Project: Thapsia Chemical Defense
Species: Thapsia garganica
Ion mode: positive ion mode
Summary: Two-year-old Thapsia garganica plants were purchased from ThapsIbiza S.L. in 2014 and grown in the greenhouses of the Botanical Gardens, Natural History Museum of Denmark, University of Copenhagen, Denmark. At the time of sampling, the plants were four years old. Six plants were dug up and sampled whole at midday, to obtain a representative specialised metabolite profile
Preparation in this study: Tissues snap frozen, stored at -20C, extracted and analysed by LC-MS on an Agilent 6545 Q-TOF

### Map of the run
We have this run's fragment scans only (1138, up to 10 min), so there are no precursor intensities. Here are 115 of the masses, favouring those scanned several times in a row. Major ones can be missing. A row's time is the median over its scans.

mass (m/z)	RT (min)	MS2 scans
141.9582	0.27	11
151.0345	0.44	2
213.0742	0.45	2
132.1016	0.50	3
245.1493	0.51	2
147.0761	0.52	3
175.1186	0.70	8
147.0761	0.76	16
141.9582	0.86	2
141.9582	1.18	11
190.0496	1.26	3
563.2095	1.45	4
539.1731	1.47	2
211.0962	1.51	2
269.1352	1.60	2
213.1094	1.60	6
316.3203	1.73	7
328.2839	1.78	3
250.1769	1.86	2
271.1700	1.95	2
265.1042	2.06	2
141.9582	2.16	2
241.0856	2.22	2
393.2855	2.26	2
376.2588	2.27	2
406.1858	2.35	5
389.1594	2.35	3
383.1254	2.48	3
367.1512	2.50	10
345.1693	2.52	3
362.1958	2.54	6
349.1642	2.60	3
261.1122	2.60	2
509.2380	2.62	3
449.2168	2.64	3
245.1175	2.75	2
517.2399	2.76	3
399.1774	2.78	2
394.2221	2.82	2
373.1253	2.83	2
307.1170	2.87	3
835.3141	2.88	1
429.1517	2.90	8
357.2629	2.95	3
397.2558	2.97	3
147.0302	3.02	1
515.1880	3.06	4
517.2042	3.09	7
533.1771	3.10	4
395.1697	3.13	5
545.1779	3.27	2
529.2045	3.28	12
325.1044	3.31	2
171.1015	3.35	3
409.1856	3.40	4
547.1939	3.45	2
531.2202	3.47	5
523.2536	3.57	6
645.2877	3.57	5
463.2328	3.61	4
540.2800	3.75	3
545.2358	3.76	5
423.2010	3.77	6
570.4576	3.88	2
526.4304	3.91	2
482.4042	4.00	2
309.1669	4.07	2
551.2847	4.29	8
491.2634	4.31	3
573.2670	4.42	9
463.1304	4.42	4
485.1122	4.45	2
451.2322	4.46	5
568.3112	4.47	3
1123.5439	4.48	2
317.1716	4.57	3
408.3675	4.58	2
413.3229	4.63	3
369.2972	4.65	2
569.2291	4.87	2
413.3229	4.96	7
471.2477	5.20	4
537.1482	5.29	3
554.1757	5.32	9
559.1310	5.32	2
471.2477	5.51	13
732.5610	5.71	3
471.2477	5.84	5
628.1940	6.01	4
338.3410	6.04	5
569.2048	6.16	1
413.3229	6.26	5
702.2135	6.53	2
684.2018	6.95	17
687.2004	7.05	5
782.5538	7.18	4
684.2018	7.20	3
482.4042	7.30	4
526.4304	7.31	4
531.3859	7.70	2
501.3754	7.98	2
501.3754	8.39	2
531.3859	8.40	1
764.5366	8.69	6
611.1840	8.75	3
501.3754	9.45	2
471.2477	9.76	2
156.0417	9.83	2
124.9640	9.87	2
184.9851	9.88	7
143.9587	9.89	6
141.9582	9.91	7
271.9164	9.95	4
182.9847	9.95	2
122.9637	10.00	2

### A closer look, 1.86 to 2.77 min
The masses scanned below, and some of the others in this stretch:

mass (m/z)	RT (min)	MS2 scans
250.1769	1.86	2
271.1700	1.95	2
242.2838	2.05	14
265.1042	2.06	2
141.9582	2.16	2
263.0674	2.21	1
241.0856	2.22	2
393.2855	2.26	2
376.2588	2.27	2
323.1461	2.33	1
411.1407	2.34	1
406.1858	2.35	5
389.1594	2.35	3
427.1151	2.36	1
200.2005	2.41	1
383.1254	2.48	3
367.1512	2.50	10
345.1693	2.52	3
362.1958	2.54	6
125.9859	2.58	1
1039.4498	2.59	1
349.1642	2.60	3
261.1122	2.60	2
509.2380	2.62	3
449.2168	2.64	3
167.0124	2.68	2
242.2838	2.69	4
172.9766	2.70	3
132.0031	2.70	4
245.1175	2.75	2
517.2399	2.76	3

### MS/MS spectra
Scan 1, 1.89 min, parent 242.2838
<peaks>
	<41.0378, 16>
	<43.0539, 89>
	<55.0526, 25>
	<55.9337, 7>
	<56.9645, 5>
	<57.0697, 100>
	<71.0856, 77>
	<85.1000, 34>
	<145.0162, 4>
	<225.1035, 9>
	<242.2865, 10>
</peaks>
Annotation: The ion is C16H36N+. (p = 1.00). Class: Organonitrogen compounds.
Peaks:
41.0378 C3H5+
43.0539 C3H7+
57.0697 C4H9+
71.0856 C5H11+
85.1000 C6H13+

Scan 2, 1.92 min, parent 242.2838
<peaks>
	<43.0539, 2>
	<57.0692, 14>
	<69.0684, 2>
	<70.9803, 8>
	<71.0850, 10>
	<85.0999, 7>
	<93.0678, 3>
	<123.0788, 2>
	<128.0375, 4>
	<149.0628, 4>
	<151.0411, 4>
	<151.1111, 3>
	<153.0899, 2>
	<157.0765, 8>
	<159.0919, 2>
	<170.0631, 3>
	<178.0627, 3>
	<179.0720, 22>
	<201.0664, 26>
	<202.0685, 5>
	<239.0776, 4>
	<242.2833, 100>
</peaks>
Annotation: Tentative composition C16H36N+.

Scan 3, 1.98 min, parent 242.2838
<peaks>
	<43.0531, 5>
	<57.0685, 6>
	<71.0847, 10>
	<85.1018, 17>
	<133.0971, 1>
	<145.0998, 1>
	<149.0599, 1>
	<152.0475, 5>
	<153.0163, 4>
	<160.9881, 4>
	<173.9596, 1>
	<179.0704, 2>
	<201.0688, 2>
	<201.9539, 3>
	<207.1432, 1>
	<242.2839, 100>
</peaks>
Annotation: The ion is C16H36N+. (p = 1.00). Class: Organonitrogen compounds.
Peaks:
43.0531 C3H7+
71.0847 C5H11+
85.1018 C6H13+
242.2839 C16H36N+ precursor

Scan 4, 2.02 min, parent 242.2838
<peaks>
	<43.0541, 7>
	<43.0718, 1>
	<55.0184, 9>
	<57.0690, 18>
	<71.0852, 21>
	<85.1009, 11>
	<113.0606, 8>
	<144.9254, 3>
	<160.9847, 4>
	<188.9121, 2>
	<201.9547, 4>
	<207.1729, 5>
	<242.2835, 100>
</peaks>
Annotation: The ion is C16H36N+. (p = 1.00). Class: Organonitrogen compounds.
Peaks:
43.0541 C3H7+
57.0690 C4H9+
71.0852 C5H11+
85.1009 C6H13+
242.2835 C16H36N+ precursor

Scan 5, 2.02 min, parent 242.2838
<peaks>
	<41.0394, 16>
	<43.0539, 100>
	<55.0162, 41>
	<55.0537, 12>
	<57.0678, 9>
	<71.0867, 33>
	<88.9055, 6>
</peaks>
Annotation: The ion is C16H36N+. (p = 1.00). Class: Organonitrogen compounds.
Peaks:
41.0394 C3H5+
43.0539 C3H7+
55.0537 C4H7+

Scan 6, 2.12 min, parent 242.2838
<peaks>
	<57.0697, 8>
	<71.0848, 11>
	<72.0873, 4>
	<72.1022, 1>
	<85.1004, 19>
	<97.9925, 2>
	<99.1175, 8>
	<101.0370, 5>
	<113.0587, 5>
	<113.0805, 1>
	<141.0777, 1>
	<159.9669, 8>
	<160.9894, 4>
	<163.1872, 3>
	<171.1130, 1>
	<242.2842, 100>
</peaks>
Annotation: The ion is C16H36N+. (p = 1.00). Class: Organonitrogen compounds.
Peaks:
57.0697 C4H9+
71.0848 C5H11+
85.1004 C6H13+
99.1175 C7H15+
242.2842 C16H36N+ precursor

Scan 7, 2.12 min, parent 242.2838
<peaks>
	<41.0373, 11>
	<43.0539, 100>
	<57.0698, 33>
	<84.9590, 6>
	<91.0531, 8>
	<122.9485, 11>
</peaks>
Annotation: The ion is C16H36N+. (p = 1.00). Class: Organonitrogen compounds.
Peaks:
41.0373 C3H5+
43.0539 C3H7+
57.0698 C4H9+

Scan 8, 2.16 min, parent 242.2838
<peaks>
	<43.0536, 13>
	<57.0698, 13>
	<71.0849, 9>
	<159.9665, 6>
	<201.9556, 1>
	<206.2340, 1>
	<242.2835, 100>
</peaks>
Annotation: The ion is C16H36N+. (p = 1.00). Class: Organonitrogen compounds.
Peaks:
43.0536 C3H7+
57.0698 C4H9+
71.0849 C5H11+
242.2835 C16H36N+ precursor

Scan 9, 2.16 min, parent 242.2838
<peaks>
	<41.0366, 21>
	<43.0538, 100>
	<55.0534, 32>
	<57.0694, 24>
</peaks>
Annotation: The ion is C16H36N+. (p = 1.00). Class: Organonitrogen compounds.
Peaks:
43.0538 C3H7+
55.0534 C4H7+
57.0694 C4H9+

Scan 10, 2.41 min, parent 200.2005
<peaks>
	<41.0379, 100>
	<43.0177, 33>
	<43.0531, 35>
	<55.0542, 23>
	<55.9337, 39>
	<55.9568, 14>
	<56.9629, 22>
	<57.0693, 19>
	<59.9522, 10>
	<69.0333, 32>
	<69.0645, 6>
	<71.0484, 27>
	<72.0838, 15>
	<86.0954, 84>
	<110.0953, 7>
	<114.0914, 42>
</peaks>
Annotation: Ion C12H26NO+, likely [M+H]+ of C12H25NO; structure open. (p = 0.91).
Peaks:
41.0379 C3H5+
43.0177 C2H3O+
43.0531 C3H7+
55.0542 C4H7+
57.0693 C4H9+
69.0333 C4H5O+
71.0484 C4H7O+
86.0954 C5H12N+
110.0953 C7H12N+
114.0914 C6H12NO+

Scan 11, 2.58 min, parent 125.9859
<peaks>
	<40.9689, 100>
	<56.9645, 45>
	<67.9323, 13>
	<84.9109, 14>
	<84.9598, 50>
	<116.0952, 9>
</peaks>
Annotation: Likely inorganic or metal-containing ion. (p = 0.80)

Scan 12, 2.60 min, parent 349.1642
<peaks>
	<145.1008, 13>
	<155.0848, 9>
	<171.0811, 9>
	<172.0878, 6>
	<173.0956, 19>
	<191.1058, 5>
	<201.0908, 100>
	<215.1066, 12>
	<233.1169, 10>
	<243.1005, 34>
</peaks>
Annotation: Tentative composition C19H25O6+. (p = 0.64).
Peaks:
145.1008 C11H13+
155.0848 C12H11+
171.0811 C12H11O+
173.0956 C12H13O+
191.1058 C12H15O2+
201.0908 C13H13O2+
215.1066 C14H15O2+
233.1169 C14H17O3+
243.1005 C15H15O3+

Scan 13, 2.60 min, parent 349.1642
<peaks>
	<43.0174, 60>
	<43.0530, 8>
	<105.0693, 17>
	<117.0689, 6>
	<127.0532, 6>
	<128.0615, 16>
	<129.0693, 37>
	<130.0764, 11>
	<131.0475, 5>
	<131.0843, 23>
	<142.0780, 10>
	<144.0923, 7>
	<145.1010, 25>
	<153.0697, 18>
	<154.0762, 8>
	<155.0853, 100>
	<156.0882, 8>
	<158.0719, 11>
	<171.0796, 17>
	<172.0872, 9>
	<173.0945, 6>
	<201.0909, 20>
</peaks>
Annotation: The ion is C19H25O6+. A better scan would help confirm this. (p = 0.97).
Peaks:
43.0174 C2H3O+
43.0530 C3H7+
105.0693 C8H9+
117.0689 C9H9+
127.0532 C10H7+
128.0615 C10H8+•
129.0693 C10H9+
130.0764 C10H10+•
131.0843 C10H11+
142.0780 C11H10+•
145.1010 C11H13+
153.0697 C12H9+
155.0853 C12H11+
158.0719 C11H10O+•
171.0796 C12H11O+
173.0945 C12H13O+
201.0909 C13H13O2+

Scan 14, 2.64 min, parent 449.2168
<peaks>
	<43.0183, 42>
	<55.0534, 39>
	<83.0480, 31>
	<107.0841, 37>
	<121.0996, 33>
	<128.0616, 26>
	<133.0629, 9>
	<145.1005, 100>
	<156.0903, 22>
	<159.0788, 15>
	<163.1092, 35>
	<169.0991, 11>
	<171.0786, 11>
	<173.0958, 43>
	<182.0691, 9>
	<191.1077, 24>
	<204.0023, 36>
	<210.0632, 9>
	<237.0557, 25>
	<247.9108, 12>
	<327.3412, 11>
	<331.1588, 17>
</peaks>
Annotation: Tentative composition C24H33O8+. (p = 0.88).
Peaks:
43.0183 C2H3O+
55.0534 C4H7+
83.0480 C5H7O+
107.0841 C8H11+
128.0616 C10H8+•
145.1005 C11H13+
159.0788 C11H11O+
173.0958 C12H13O+
237.0557 C15H9O3+

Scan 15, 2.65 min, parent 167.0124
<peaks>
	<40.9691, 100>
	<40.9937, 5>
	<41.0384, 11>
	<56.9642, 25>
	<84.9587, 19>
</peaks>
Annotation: Likely inorganic or metal-containing ion. (p = 0.80)

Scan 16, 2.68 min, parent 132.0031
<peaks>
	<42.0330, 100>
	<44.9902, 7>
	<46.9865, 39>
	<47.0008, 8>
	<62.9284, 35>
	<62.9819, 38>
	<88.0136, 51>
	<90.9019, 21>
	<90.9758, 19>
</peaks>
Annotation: Likely inorganic or metal-containing ion. (p = 0.80)

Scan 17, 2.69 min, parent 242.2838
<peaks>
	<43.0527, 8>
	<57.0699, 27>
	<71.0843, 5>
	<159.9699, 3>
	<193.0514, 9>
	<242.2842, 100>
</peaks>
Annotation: The ion is C16H36N+. (p = 0.98). Class: Organonitrogen compounds. A better scan would help confirm this.
Peaks:
57.0699 C4H9+
71.0843 C5H11+
242.2842 C16H36N+ precursor

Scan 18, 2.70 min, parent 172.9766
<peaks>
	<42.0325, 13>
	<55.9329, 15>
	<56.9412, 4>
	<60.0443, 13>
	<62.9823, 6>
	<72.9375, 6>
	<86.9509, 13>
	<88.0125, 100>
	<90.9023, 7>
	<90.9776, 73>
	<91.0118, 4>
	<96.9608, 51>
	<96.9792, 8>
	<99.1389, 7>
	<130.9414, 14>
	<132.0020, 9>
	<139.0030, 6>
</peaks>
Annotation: Likely inorganic or metal-containing ion. (p = 0.80)

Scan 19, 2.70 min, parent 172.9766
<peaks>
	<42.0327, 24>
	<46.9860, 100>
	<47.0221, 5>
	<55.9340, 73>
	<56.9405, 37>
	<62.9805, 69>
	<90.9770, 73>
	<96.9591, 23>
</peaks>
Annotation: Likely inorganic or metal-containing ion. (p = 0.80)

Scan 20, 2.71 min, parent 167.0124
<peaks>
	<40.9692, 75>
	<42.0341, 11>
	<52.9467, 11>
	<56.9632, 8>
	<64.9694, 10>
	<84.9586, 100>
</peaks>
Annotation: Likely inorganic or metal-containing ion. (p = 0.80)

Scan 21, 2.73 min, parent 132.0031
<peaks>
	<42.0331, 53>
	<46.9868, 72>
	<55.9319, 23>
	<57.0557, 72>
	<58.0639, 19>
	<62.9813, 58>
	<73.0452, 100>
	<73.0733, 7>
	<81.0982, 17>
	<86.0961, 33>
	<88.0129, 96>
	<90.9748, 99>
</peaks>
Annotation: Likely salt cluster ion: C3H4NO2Na2+. A better scan would help confirm this. (p = 0.95)

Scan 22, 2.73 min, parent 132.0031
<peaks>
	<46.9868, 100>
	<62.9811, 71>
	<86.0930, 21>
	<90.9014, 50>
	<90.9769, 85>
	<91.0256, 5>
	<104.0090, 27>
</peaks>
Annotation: Likely salt cluster ion: C3H4NO2Na2+. A better scan would help confirm this. (p = 0.94)

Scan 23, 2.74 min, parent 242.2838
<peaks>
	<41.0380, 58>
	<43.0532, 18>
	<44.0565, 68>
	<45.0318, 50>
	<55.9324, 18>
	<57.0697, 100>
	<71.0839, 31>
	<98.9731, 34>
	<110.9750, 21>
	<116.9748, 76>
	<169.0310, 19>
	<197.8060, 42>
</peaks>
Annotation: The ion is C16H36N+. Much of the strong signal is not assigned to this ion.

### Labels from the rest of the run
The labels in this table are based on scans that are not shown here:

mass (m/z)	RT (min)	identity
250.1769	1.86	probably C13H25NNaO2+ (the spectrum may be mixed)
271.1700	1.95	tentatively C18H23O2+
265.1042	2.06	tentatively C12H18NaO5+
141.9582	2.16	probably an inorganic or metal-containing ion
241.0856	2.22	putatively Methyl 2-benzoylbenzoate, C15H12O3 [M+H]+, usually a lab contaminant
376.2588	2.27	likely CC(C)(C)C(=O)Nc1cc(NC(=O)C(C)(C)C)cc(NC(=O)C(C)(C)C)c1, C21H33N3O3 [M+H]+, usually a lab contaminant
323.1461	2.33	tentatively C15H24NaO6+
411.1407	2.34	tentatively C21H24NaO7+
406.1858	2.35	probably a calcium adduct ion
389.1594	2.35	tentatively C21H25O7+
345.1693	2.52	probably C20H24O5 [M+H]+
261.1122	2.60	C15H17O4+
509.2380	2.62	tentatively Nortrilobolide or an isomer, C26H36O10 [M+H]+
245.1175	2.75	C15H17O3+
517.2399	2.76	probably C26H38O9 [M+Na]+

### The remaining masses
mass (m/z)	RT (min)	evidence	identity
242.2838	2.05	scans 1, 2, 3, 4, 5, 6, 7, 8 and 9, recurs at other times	C16H36N+ (perhaps background, or a peak's tail)
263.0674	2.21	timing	probably [M+Na]+ of the molecule that gives 241.0856 (putatively Methyl 2-benzoylbenzoate), usually a lab contaminant
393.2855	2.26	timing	probably [M+NH4]+ of the molecule that gives 376.2588 (C21H33N3O3), usually a lab contaminant
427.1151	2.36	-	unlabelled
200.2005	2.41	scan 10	probably C12H25NO [M+H]+
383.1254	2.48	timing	probably [M+K]+ of the molecule that gives 345.1693 (C20H24O5)
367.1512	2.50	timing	probably [M+Na]+ of the molecule that gives 345.1693 (C20H24O5)
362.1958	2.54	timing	probably [M+NH4]+ of the molecule that gives 345.1693 (C20H24O5)
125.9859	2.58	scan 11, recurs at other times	probably an inorganic or metal-containing ion (perhaps background, or a peak's tail)
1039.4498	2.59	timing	probably [2M+Na]+ of the molecule that gives 509.2380 (tentatively Nortrilobolide or an isomer)
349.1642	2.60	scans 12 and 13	tentatively C19H25O6+
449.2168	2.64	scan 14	tentatively C24H33O8+
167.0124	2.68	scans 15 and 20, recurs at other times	probably an inorganic or metal-containing ion (perhaps background, or a peak's tail)
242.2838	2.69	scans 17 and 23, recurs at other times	probably C16H36N+ (perhaps background, or a peak's tail)
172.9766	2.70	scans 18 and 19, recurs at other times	probably an inorganic or metal-containing ion (perhaps background, or a peak's tail)
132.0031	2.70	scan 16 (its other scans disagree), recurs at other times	probably an inorganic or metal-containing ion (perhaps background, or a peak's tail)

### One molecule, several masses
- At 2.22 min, 2 masses probably come from one molecule, putatively Methyl 2-benzoylbenzoate (C15H12O3), usually a lab contaminant: 241.0856 [M+H]+ and 263.0674 [M+Na]+.
- At 2.27 min, 2 masses probably come from one molecule, likely CC(C)(C)C(=O)Nc1cc(NC(=O)C(C)(C)C)cc(NC(=O)C(C)(C)C)c1 (C21H33N3O3), usually a lab contaminant: 376.2588 [M+H]+ and 393.2855 [M+NH4]+.
- At 2.52 min, 4 masses probably come from one molecule, C20H24O5: 345.1693 [M+H]+, 367.1512 [M+Na]+, 362.1958 [M+NH4]+ and 383.1254 [M+K]+.
- At 2.62 min, 2 masses probably come from one molecule, tentatively Nortrilobolide or an isomer (C26H36O10): 509.2380 [M+H]+ and 1039.4498 [2M+Na]+.